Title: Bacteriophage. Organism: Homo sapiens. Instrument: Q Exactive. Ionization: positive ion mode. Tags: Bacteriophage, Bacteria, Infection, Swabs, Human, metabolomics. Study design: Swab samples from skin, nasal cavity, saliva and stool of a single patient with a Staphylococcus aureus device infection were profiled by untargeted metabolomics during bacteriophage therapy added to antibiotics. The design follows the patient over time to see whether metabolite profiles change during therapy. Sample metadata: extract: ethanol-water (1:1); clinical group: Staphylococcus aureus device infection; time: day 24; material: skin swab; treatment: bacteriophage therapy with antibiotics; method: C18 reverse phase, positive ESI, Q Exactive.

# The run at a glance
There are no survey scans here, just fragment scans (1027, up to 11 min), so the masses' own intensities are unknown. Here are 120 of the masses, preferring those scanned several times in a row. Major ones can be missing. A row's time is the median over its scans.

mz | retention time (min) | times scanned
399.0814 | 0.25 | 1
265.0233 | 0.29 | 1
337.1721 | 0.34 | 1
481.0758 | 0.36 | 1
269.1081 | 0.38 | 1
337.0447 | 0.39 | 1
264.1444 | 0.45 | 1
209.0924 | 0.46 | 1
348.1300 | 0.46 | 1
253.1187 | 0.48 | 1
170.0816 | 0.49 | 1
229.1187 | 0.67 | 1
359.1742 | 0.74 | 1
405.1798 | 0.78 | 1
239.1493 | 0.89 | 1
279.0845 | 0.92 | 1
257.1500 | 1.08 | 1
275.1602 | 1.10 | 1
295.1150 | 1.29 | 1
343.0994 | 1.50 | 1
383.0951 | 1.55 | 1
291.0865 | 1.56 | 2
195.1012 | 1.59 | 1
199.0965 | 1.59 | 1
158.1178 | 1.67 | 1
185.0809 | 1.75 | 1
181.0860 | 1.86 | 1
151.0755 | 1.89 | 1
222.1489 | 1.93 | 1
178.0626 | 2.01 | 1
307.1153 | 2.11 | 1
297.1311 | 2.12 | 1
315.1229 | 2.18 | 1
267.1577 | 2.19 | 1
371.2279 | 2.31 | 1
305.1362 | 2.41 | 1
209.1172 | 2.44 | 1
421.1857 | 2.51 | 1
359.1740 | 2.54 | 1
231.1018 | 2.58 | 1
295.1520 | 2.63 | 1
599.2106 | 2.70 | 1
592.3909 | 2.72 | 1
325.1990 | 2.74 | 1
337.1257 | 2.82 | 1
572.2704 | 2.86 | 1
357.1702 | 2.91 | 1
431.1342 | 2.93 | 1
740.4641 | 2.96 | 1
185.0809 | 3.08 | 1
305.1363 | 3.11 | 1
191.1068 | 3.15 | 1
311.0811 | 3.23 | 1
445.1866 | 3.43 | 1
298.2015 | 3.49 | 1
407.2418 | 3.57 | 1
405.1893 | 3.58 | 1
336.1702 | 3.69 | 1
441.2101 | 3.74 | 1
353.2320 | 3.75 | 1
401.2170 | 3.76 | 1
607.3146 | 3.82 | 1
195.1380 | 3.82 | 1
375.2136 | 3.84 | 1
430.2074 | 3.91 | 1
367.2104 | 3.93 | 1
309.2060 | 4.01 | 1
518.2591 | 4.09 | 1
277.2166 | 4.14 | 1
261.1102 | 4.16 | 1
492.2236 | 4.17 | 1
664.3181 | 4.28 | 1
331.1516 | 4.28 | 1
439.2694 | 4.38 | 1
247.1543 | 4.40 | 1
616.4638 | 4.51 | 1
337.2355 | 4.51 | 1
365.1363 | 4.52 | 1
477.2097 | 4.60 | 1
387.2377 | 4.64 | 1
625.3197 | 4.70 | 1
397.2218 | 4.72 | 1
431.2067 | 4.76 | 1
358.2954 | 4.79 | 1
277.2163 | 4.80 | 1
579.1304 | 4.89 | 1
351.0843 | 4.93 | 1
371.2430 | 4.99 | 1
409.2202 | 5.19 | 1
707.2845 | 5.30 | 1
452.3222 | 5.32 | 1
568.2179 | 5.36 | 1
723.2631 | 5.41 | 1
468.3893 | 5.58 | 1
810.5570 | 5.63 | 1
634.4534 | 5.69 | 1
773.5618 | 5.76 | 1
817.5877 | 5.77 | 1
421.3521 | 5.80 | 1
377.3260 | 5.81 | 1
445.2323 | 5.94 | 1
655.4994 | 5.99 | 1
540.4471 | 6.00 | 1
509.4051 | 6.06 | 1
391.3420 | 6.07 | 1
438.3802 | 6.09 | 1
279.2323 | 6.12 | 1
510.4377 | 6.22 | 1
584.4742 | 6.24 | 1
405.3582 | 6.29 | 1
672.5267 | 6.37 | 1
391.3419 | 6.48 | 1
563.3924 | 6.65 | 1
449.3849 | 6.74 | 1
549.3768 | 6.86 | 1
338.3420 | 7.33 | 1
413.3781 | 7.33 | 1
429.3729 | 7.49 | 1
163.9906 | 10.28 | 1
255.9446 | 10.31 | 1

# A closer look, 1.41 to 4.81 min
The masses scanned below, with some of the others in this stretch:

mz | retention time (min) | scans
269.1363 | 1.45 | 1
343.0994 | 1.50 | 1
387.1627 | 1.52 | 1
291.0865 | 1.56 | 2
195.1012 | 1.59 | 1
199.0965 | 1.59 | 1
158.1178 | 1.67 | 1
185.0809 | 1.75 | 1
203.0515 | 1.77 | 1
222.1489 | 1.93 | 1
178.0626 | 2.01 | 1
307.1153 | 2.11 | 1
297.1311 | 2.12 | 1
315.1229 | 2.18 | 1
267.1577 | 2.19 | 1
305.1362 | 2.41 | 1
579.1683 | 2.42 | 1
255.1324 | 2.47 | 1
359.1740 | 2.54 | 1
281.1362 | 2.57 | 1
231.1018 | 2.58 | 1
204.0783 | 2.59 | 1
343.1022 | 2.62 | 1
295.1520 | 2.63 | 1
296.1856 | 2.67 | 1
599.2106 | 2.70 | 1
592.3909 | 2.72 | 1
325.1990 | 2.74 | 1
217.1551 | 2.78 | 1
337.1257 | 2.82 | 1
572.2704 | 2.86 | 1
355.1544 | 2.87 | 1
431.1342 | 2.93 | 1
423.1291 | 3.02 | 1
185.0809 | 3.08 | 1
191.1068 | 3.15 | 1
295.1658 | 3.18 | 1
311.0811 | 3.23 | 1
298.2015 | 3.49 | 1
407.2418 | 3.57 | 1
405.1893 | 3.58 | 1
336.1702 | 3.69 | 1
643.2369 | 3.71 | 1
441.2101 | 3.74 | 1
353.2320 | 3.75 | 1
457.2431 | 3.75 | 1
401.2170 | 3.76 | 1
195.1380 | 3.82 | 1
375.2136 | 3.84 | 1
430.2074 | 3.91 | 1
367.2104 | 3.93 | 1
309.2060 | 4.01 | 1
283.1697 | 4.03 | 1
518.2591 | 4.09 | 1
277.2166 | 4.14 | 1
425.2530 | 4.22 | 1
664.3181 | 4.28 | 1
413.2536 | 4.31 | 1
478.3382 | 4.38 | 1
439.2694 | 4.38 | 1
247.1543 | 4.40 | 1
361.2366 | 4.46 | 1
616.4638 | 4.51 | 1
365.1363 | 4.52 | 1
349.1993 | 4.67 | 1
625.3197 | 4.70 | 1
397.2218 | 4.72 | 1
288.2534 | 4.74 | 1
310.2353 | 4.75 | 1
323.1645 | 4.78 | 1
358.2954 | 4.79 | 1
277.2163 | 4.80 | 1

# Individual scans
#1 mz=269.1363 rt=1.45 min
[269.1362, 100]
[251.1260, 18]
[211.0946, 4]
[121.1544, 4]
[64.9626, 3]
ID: Ion formula C12H22NaO5+; adduct and structure open. Estimated probability 0.94.
Assigned peaks: 269.1362: C12H22NaO5+ precursor; 251.1260: C12H20NaO4+ (H2O lost); 211.0946: C9H16NaO4+ (C3H6O lost)

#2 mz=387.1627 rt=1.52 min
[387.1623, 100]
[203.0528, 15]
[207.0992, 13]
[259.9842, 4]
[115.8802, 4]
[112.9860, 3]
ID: Ion formula C16H28NaO9+; adduct and structure open. Estimated probability 0.90.
Assigned peaks: 387.1623: C16H28NaO9+ precursor; 207.0992: C10H16NaO3+ (C6H12O6 lost); 203.0528: C6H12NaO6+ (C10H16O3 lost)

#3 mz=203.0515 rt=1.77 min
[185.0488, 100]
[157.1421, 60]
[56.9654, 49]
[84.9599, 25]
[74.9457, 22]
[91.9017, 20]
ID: Likely calcium adduct ion: CaC8H16OCl+. Estimated probability 0.56.

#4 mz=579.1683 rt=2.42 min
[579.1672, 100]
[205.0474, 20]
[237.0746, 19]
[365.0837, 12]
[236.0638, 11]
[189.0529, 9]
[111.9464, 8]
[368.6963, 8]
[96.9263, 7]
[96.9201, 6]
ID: Likely formula C25H32O14 ([M+Na]+, ion C25H32NaO14+). Estimated probability 0.94. Class: Tannins.
Assigned peaks: 579.1672: C25H32NaO14+ precursor; 365.0837: C15H18NaO9+; 237.0746: C10H14NaO5+; 205.0474: C9H10NaO4+; 189.0529: C9H10NaO3+
Possible structures for C25H32O14 [M+Na]+ (probability): COc1cc(C(O)C(O)CO)ccc1OC1OC(COC(=O)c2cc(OC)c(O)c(OC)c2)C(O)C(O)C1O (in silico): 15%; COc1cc(C(=O)OCC2OC(Oc3c(OC)cc(C(O)CO)cc3OC)C(O)C(O)C2O)cc(OC)c1O (in silico): 3%; not listed: 82%

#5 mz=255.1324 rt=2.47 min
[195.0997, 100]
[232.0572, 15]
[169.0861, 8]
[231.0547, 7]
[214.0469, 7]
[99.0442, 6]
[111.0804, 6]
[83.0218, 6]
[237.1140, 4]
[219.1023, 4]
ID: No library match. No confident formula. Fragments with one fitting formula: 111.0804 C7H11O+, 99.0442 C5H7O2+.

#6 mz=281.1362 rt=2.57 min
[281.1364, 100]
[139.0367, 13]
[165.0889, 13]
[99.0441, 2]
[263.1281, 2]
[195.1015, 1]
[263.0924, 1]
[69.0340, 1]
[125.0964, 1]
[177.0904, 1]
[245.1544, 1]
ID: Likely formula C13H22O5 ([M+Na]+, ion C13H22NaO5+). Estimated probability 0.73.
Assigned peaks: 281.1364: C13H22NaO5+ precursor; 195.1015: C11H15O3+; 177.0904: C11H13O2+; 165.0889: C8H14NaO2+ (C5H8O3 lost); 139.0367: C5H8NaO3+ (C8H14O2 lost); 125.0964: C8H13O+ (C5H9NaO4 lost); 99.0441: C5H7O2+ (C8H15NaO3 lost); 69.0340: C4H5O+

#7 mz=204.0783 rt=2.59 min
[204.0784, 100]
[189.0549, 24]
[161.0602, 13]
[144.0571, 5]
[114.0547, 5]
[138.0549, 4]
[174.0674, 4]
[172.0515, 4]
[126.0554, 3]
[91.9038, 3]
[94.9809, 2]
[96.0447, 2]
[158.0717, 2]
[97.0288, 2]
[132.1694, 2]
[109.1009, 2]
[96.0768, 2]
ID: Likely calcium adduct ion: CaC6H16N2O3+. Estimated probability 0.63.

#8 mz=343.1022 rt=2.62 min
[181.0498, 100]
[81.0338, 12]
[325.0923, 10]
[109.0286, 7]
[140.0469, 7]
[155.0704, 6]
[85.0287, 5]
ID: [M+H-H2O]+ of C15H20O10; a weak lead is COc1cc(C(=O)OCC2OC(O)C(O)C(O)C2O)cc(OC)c1O or something close to it. Estimated probability 0.59. Class: Tannins.
Assigned peaks: 325.0923: C15H17O8+ (H2O lost); 181.0498: C9H9O4+ (C6H10O5 lost); 155.0704: C8H11O3+ (C7H8O6 lost); 109.0286: C6H5O2+; 85.0287: C4H5O2+; 81.0338: C5H5O+

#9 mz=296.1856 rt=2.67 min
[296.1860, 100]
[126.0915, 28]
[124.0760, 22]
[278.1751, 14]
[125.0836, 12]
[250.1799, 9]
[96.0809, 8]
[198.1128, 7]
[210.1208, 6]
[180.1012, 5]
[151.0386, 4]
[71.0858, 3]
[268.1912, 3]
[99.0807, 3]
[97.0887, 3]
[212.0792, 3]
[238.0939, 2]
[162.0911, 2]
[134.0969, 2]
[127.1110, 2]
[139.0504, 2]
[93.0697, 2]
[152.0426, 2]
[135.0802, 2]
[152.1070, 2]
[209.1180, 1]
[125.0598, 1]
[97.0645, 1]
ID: Ion formula C16H26NO4+; adduct and structure open. Estimated probability 0.99.
Assigned peaks: 296.1860: C16H26NO4+ precursor; 278.1751: C16H24NO3+ (H2O lost); 268.1912: C15H26NO3+ (CO lost); 250.1799: C15H24NO2+ (CH2O2 lost); 209.1180: C12H17O3+ (C4H9NO lost); 198.1128: C10H16NO3+ (C6H10O lost); 180.1012: C10H14NO2+ (C6H12O2 lost); 162.0911: C10H12NO+ (C6H14O3 lost); 152.1070: C9H14NO+ (C7H12O3 lost); 151.0386: C8H7O3+ (C8H19NO lost); 135.0802: C9H11O+ (C7H15NO3 lost); 134.0969: C9H12N+ (C7H14O4 lost); 127.1110: C8H15O+ (C8H11NO3 lost); 126.0915: C7H12NO+ (C9H14O3 lost); 125.0598: C7H9O2+ (C9H17NO2 lost); 124.0760: C7H10NO+ (C9H16O3 lost); 99.0807: C6H11O+ (C10H15NO3 lost); 97.0645: C6H9O+ (C10H17NO3 lost); 96.0809: C6H10N+; 93.0697: C7H9+; 71.0858: C5H11+

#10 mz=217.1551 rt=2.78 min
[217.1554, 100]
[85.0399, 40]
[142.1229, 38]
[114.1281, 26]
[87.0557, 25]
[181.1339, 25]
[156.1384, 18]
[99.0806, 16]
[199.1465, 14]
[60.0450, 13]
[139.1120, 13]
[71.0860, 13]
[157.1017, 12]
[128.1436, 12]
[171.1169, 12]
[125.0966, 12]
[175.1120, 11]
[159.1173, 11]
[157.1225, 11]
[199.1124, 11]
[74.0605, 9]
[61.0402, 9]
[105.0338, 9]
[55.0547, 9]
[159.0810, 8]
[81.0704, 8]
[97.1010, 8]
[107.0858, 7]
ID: Likely formula C10H20N2O3 ([M+H]+, ion C10H21N2O3+). Estimated probability 0.92.
Assigned peaks: 217.1554: C10H21N2O3+ precursor; 181.1339: C10H17N2O+ (2 H2O lost); 157.1225: C9H17O2+ (CH4N2O lost); 156.1384: C9H18NO+ (CH3NO2 lost); 142.1229: C8H16NO+ (C2H5NO2 lost); 139.1120: C9H15O+ (CH6N2O2 lost); 128.1436: C8H18N+ (C2H3NO3 lost); 125.0966: C8H13O+ (C2H8N2O2 lost); 114.1281: C7H16N+ (C3H5NO3 lost); 107.0858: C8H11+; 105.0338: C7H5O+; 99.0806: C6H11O+ (C4H10N2O2 lost); 97.1010: C7H13+ (C3H8N2O3 lost); 87.0557: C3H7N2O+ (C7H14O2 lost); 85.0399: C3H5N2O+ (C7H16O2 lost); 81.0704: C6H9+ (C4H12N2O3 lost); 74.0605: C3H8NO+ (C7H13NO2 lost); 71.0860: C5H11+ (C5H10N2O3 lost); 60.0450: C2H6NO+ (C8H15NO2 lost); 55.0547: C4H7+ (C6H14N2O3 lost)

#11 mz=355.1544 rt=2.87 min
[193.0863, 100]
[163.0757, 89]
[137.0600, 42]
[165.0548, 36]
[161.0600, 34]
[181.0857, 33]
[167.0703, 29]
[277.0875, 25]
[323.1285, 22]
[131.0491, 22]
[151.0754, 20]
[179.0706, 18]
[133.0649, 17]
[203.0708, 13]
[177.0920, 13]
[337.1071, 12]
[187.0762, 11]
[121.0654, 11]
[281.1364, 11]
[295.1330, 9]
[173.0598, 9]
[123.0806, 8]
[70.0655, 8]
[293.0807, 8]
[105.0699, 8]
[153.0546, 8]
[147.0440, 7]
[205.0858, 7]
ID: Ion formula C21H23O5+; adduct and structure open. Estimated probability 0.98.
Assigned peaks: 323.1285: C20H19O4+ (CH4O lost); 295.1330: C19H19O3+ (C2H4O2 lost); 293.0807: C18H13O4+; 205.0858: C12H13O3+ (C9H10O2 lost); 203.0708: C12H11O3+ (C9H12O2 lost); 193.0863: C11H13O3+ (C10H10O2 lost); 187.0762: C12H11O2+ (C9H12O3 lost); 181.0857: C10H13O3+ (C11H10O2 lost); 179.0706: C10H11O3+ (C11H12O2 lost); 177.0920: C11H13O2+ (C10H10O3 lost); 173.0598: C11H9O2+ (C10H14O3 lost); 167.0703: C9H11O3+ (C12H12O2 lost); 165.0548: C9H9O3+ (C12H14O2 lost); 163.0757: C10H11O2+ (C11H12O3 lost); 161.0600: C10H9O2+ (C11H14O3 lost); 153.0546: C8H9O3+; 151.0754: C9H11O2+; 147.0440: C9H7O2+; 137.0600: C8H9O2+; 133.0649: C9H9O+; 131.0491: C9H7O+; 123.0806: C8H11O+; 121.0654: C8H9O+; 105.0699: C8H9+

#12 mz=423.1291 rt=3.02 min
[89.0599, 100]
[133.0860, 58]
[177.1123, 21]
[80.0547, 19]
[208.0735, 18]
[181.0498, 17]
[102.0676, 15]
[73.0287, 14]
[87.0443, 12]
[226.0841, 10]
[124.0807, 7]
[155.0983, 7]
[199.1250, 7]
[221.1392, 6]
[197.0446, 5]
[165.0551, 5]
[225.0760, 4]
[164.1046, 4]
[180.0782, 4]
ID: Likely formula C20H22O10 ([M+H]+, ion C20H23O10+). Estimated probability 0.84.
Assigned peaks: 225.0760: C11H13O5+ (C9H10O5 lost); 208.0735: C11H12O4+•; 197.0446: C9H9O5+; 181.0498: C9H9O4+; 177.1123: C8H17O4+; 165.0551: C9H9O3+; 133.0860: C6H13O3+; 89.0599: C4H9O2+; 87.0443: C4H7O2+; 73.0287: C3H5O2+
Possible structures for C20H22O10 [M+H]+ (probability): COc1cc(C(=O)C(CO)Oc2c(OC)cc(C(=O)O)cc2OC)cc(OC)c1O: 44%; not listed: 56%

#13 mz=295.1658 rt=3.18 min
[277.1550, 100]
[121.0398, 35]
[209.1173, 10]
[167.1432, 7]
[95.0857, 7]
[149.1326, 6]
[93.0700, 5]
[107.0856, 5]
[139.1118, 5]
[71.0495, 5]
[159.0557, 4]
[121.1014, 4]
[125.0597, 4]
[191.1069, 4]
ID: Tentative composition C15H23N2O4+. Estimated probability 0.56.
Assigned peaks: 277.1550: C15H21N2O3+ (H2O lost); 209.1173: C12H17O3+ (C3H6N2O lost); 191.1069: C12H15O2+ (C3H8N2O2 lost); 167.1432: C11H19O+ (C4H4N2O3 lost); 159.0557: C9H7N2O+; 149.1326: C11H17+ (C4H6N2O4 lost); 139.1118: C9H15O+ (C6H8N2O3 lost); 125.0597: C7H9O2+ (C8H14N2O2 lost); 121.1014: C9H13+ (C6H10N2O4 lost); 121.0398: C6H5N2O+ (C9H18O3 lost); 107.0856: C8H11+ (C7H12N2O4 lost); 95.0857: C7H11+; 93.0700: C7H9+; 71.0495: C4H7O+

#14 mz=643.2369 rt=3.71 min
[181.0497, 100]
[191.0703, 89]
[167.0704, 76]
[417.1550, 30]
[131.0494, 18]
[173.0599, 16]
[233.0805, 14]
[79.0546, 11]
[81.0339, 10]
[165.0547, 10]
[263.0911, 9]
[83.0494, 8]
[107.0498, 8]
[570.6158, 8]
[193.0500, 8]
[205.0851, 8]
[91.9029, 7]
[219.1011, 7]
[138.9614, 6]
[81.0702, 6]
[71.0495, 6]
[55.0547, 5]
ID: Likely formula C33H38O13 ([M+H]+, ion C33H39O13+). Estimated probability 0.86.
Assigned peaks: 417.1550: C22H25O8+; 263.0911: C14H15O5+; 233.0805: C13H13O4+; 219.1011: C13H15O3+; 193.0500: C10H9O4+; 191.0703: C11H11O3+; 181.0497: C9H9O4+; 173.0599: C11H9O2+; 167.0704: C9H11O3+; 165.0547: C9H9O3+; 131.0494: C9H7O+; 107.0498: C7H7O+; 83.0494: C5H7O+; 81.0702: C6H9+; 81.0339: C5H5O+; 79.0546: C6H7+; 71.0495: C4H7O+; 55.0547: C4H7+

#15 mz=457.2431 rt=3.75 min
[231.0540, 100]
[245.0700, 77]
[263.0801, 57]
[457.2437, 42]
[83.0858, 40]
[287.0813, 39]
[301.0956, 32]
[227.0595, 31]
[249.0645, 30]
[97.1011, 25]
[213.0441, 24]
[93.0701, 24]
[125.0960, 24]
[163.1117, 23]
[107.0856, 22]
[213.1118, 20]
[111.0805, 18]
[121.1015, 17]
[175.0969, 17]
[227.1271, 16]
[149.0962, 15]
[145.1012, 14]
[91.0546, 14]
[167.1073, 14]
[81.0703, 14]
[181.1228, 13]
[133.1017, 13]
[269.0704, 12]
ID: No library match. No confident formula. Fragments with one fitting formula: 167.1073 C10H15O2+, 163.1117 C11H15O+, 149.0962 C10H13O+, 145.1012 C11H13+, 133.1017 C10H13+, 125.0960 C8H13O+, 121.1015 C9H13+, 111.0805 C7H11O+, 107.0856 C8H11+, 97.1011 C7H13+, 93.0701 C7H9+, 91.0546 C7H7+, 83.0858 C6H11+, 81.0703 C6H9+.

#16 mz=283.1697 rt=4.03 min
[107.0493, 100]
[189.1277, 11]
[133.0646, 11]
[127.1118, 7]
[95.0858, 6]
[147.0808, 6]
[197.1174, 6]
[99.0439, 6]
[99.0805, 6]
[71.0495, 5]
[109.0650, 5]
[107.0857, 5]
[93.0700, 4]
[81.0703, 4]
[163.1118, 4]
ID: Ion formula C19H23O2+; adduct and structure open. Estimated probability 0.98.
Assigned peaks: 189.1277: C13H17O+ (C6H6O lost); 163.1118: C11H15O+ (C8H8O lost); 147.0808: C10H11O+ (C9H12O lost); 133.0646: C9H9O+ (C10H14O lost); 127.1118: C8H15O+ (C11H8O lost); 109.0650: C7H9O+ (C12H14O lost); 107.0857: C8H11+ (C11H12O2 lost); 107.0493: C7H7O+ (C12H16O lost); 99.0805: C6H11O+ (C13H12O lost); 99.0439: C5H7O2+ (C14H16 lost); 95.0858: C7H11+ (C12H12O2 lost); 93.0700: C7H9+ (C12H14O2 lost); 81.0703: C6H9+; 71.0495: C4H7O+
Possible structures (probability): Centrolobol, Oc1ccc(CCCCC(O)CCc2ccc(O)cc2)cc1 as [M+H-H2O]+: 8%; Oc1ccc(CCC=CCCCc2ccc(O)cc2)cc1 as [M+H]+ (in silico): 3%; not listed: 89%

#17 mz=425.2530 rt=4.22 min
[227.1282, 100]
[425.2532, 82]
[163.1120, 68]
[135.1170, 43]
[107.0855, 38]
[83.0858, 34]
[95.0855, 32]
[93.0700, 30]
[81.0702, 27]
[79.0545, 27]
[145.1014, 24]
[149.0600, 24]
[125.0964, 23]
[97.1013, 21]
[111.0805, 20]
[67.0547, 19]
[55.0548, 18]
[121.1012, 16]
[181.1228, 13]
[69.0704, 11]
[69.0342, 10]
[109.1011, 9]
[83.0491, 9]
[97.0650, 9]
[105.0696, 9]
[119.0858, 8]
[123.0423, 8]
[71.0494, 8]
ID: Likely formula C23H36O7 ([M+H]+, ion C23H37O7+). Estimated probability 0.74.
Assigned peaks: 425.2532: C23H37O7+ precursor; 227.1282: C12H19O4+ (C11H18O3 lost); 181.1228: C11H17O2+; 163.1120: C11H15O+; 149.0600: C9H9O2+; 145.1014: C11H13+; 135.1170: C10H15+; 125.0964: C8H13O+; 121.1012: C9H13+; 119.0858: C9H11+; 111.0805: C7H11O+; 109.1011: C8H13+; 107.0855: C8H11+; 105.0696: C8H9+; 97.1013: C7H13+; 97.0650: C6H9O+; 95.0855: C7H11+; 93.0700: C7H9+; 83.0858: C6H11+; 83.0491: C5H7O+; 81.0702: C6H9+; 79.0545: C6H7+; 71.0494: C4H7O+; 69.0704: C5H9+; 69.0342: C4H5O+; 67.0547: C5H7+; 55.0548: C4H7+

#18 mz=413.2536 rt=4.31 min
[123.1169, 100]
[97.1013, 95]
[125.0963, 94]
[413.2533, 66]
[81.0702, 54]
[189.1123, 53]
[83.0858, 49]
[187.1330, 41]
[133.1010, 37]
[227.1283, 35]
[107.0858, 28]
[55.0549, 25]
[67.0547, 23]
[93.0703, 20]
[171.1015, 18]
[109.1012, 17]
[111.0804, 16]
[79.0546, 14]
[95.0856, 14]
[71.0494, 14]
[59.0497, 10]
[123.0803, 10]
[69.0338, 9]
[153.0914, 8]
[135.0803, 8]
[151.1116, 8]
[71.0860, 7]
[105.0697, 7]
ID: Tentative composition C22H37O7+. Estimated probability 0.56.
Assigned peaks: 413.2533: C22H37O7+ precursor; 227.1283: C12H19O4+ (C10H18O3 lost); 189.1123: C9H17O4+; 187.1330: C10H19O3+; 171.1015: C9H15O3+; 153.0914: C9H13O2+; 151.1116: C10H15O+; 135.0803: C9H11O+; 133.1010: C10H13+; 125.0963: C8H13O+; 123.1169: C9H15+; 123.0803: C8H11O+; 111.0804: C7H11O+; 109.1012: C8H13+; 107.0858: C8H11+; 105.0697: C8H9+; 97.1013: C7H13+; 95.0856: C7H11+; 93.0703: C7H9+; 83.0858: C6H11+; 81.0702: C6H9+; 79.0546: C6H7+; 71.0860: C5H11+; 71.0494: C4H7O+; 69.0338: C4H5O+; 67.0547: C5H7+; 59.0497: C3H7O+; 55.0549: C4H7+

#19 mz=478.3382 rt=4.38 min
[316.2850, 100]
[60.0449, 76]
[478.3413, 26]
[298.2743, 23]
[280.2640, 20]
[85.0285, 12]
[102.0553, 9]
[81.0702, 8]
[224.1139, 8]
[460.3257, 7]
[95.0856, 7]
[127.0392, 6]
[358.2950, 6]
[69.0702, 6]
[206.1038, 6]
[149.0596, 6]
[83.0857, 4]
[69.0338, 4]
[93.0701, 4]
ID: Ion formula C24H48NO8+; adduct and structure open. Estimated probability 0.96. Class: Sphingolipids.
Assigned peaks: 478.3413: C24H48NO8+ precursor; 460.3257: C24H46NO7+ (H2O lost); 358.2950: C20H40NO4+ (C4H8O4 lost); 316.2850: C18H38NO3+ (C6H10O5 lost); 298.2743: C18H36NO2+ (C6H12O6 lost); 280.2640: C18H34NO+ (C6H14O7 lost); 224.1139: C8H18NO6+; 149.0596: C9H9O2+; 127.0392: C6H7O3+; 102.0553: C4H8NO2+; 95.0856: C7H11+; 93.0701: C7H9+; 85.0285: C4H5O2+; 83.0857: C6H11+; 81.0702: C6H9+; 69.0702: C5H9+; 69.0338: C4H5O+; 60.0449: C2H6NO+

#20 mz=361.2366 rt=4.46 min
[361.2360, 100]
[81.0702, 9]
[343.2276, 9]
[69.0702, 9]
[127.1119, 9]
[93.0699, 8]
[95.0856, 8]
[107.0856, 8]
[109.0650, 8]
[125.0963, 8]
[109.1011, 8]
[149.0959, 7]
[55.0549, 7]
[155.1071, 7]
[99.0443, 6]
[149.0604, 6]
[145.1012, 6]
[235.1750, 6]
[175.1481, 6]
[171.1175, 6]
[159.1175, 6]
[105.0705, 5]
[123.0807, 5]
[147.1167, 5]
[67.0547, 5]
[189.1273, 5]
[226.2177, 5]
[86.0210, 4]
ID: Tentative composition C22H33O4+. Estimated probability 0.77.
Assigned peaks: 361.2360: C22H33O4+ precursor; 343.2276: C22H31O3+ (H2O lost); 189.1273: C13H17O+ (C9H16O3 lost); 175.1481: C13H19+ (C9H14O4 lost); 171.1175: C13H15+ (C9H18O4 lost); 159.1175: C12H15+; 155.1071: C9H15O2+; 149.0959: C10H13O+; 149.0604: C9H9O2+; 147.1167: C11H15+; 145.1012: C11H13+; 127.1119: C8H15O+; 125.0963: C8H13O+; 123.0807: C8H11O+; 109.1011: C8H13+; 109.0650: C7H9O+; 107.0856: C8H11+; 105.0705: C8H9+; 99.0443: C5H7O2+; 95.0856: C7H11+; 93.0699: C7H9+; 81.0702: C6H9+; 69.0702: C5H9+; 67.0547: C5H7+; 55.0549: C4H7+

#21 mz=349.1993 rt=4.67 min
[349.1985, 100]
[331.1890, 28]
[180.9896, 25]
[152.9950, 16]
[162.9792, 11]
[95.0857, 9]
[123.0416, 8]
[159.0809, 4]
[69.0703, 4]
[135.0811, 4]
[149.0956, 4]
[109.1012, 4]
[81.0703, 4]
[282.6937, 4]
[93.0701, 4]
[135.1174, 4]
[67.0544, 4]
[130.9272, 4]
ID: Likely formula C18H30O5 ([M+Na]+, ion C18H30NaO5+). Estimated probability 0.93.
Assigned peaks: 349.1985: C18H30NaO5+ precursor; 331.1890: C18H28NaO4+ (H2O lost); 159.0809: C11H11O+; 149.0956: C10H13O+; 135.1174: C10H15+; 135.0811: C9H11O+; 123.0416: C5H8NaO2+; 109.1012: C8H13+; 95.0857: C7H11+; 93.0701: C7H9+; 81.0703: C6H9+; 69.0703: C5H9+; 67.0544: C5H7+

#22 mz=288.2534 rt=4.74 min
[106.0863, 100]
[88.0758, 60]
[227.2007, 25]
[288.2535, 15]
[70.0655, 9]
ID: Neutral formula C16H33NO3 ([M+H]+); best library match Lauryl diethanolamide, SMILES CCCCCCCCCCCC(=O)N(CCO)CCO. Chain, branch and double-bond positions are not determined.
Assigned peaks: 288.2535: C16H34NO3+ precursor; 227.2007: C14H27O2+ (C2H7NO lost); 106.0863: C4H12NO2+ (C12H22O lost); 88.0758: C4H10NO+; 70.0655: C4H8N+

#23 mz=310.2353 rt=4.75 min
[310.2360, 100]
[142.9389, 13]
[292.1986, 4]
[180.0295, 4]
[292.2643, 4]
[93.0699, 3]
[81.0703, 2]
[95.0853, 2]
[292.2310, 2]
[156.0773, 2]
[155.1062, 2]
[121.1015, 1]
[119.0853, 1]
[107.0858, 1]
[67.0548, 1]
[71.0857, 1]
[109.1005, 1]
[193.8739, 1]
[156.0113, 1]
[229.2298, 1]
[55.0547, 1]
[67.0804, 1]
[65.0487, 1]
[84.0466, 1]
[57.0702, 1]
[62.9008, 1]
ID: Comes out with scan 22, and the two masses fit one molecule, C16H33NO3, as [M+H]+ there and [M+Na]+ here. So this ion is probably C16H33NNaO3+.

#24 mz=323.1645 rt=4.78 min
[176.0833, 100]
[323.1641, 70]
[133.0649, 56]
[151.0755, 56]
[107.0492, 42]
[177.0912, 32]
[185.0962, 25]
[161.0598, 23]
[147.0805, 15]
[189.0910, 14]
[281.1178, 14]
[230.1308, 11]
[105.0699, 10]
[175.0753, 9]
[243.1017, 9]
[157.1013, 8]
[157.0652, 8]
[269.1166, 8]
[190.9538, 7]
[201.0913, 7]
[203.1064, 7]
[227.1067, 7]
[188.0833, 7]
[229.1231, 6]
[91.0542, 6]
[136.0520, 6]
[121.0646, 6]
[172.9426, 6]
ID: Level 4: C21H23O3+.
Assigned peaks: 323.1641: C21H23O3+ precursor; 281.1178: C18H17O3+ (C3H6 lost); 269.1166: C17H17O3+ (C4H6 lost); 243.1017: C15H15O3+ (C6H8 lost); 230.1308: C15H18O2+•; 229.1231: C15H17O2+ (C6H6O lost); 227.1067: C15H15O2+ (C6H8O lost); 203.1064: C13H15O2+ (C8H8O lost); 201.0913: C13H13O2+ (C8H10O lost); 189.0910: C12H13O2+ (C9H10O lost); 185.0962: C13H13O+ (C8H10O2 lost); 177.0912: C11H13O2+ (C10H10O lost); 176.0833: C11H12O2+•; 175.0753: C11H11O2+ (C10H12O lost); 161.0598: C10H9O2+ (C11H14O lost); 157.1013: C12H13+ (C9H10O3 lost); 157.0652: C11H9O+ (C10H14O2 lost); 151.0755: C9H11O2+ (C12H12O lost); 147.0805: C10H11O+ (C11H12O2 lost); 133.0649: C9H9O+ (C12H14O2 lost); 121.0646: C8H9O+; 107.0492: C7H7O+; 105.0699: C8H9+; 91.0542: C7H7+

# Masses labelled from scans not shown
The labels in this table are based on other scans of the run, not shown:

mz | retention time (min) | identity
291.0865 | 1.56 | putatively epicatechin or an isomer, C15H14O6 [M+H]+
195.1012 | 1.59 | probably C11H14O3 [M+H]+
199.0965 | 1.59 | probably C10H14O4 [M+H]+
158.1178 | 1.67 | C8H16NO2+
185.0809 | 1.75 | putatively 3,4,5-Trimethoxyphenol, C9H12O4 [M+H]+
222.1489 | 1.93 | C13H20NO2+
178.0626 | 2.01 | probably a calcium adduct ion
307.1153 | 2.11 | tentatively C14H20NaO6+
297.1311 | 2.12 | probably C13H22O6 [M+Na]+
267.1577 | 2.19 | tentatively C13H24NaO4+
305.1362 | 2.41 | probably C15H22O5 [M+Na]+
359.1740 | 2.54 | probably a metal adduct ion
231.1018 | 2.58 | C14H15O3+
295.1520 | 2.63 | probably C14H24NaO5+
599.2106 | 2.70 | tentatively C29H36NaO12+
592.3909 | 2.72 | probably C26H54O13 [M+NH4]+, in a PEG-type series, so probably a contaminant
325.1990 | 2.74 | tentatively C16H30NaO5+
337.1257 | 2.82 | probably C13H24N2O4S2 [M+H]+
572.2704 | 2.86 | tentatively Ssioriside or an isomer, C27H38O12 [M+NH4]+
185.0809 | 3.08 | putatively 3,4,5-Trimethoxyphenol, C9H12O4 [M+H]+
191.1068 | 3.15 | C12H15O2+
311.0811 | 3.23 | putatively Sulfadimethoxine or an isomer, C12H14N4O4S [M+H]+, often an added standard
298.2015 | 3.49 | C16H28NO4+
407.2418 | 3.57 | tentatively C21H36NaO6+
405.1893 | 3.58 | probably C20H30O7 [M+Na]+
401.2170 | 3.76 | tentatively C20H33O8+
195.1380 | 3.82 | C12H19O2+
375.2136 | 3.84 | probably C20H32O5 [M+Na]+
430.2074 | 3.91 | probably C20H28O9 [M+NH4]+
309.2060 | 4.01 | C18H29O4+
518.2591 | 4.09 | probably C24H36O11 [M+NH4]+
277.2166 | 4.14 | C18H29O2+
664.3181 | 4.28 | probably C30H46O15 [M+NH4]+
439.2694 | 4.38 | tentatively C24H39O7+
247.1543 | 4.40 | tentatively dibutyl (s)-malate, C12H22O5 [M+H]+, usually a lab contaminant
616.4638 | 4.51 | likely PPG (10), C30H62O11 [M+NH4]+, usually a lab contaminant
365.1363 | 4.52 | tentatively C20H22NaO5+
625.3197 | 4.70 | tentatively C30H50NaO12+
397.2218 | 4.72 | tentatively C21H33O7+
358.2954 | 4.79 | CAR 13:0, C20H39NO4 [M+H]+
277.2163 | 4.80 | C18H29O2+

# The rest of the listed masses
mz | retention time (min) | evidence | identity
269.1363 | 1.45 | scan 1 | C12H22NaO5+
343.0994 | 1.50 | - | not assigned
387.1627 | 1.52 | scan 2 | C16H28NaO9+
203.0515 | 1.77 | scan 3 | probably a calcium adduct ion
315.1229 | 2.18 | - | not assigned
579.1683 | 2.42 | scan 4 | probably C25H32O14 [M+Na]+
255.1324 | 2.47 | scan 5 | not assigned
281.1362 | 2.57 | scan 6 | probably C13H22O5 [M+Na]+
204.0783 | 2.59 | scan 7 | probably a calcium adduct ion
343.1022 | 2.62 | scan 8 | tentatively COc1cc(C(=O)OCC2OC(O)C(O)C(O)C2O)cc(OC)c1O or an isomer, C15H20O10 [M+H-H2O]+
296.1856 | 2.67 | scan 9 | C16H26NO4+
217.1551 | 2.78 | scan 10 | probably C10H20N2O3 [M+H]+
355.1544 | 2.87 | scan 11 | C21H23O5+
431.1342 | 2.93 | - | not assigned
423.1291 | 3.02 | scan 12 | probably C20H22O10 [M+H]+
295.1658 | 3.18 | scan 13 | tentatively C15H23N2O4+
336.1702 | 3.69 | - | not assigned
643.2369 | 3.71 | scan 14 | probably C33H38O13 [M+H]+
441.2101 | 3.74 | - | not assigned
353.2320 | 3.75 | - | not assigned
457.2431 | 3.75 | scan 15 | not assigned
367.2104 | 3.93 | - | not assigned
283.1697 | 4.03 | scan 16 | C19H23O2+
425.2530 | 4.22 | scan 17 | probably C23H36O7 [M+H]+
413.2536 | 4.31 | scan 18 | tentatively C22H37O7+
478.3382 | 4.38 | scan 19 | C24H48NO8+
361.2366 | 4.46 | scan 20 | tentatively C22H33O4+
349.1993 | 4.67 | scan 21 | probably C18H30O5 [M+Na]+
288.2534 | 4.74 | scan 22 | putatively Lauryl diethanolamide or an isomer, C16H33NO3 [M+H]+, usually a lab contaminant
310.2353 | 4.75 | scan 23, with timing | probably [M+Na]+ of the molecule that gives 288.2534 (putatively Lauryl diethanolamide or an isomer), usually a lab contaminant
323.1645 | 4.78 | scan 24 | C21H23O3+

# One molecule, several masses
- At 4.74 min, 2 masses probably come from one molecule, putatively Lauryl diethanolamide or an isomer (C16H33NO3), usually a lab contaminant: 288.2534 [M+H]+ and 310.2353 [M+Na]+.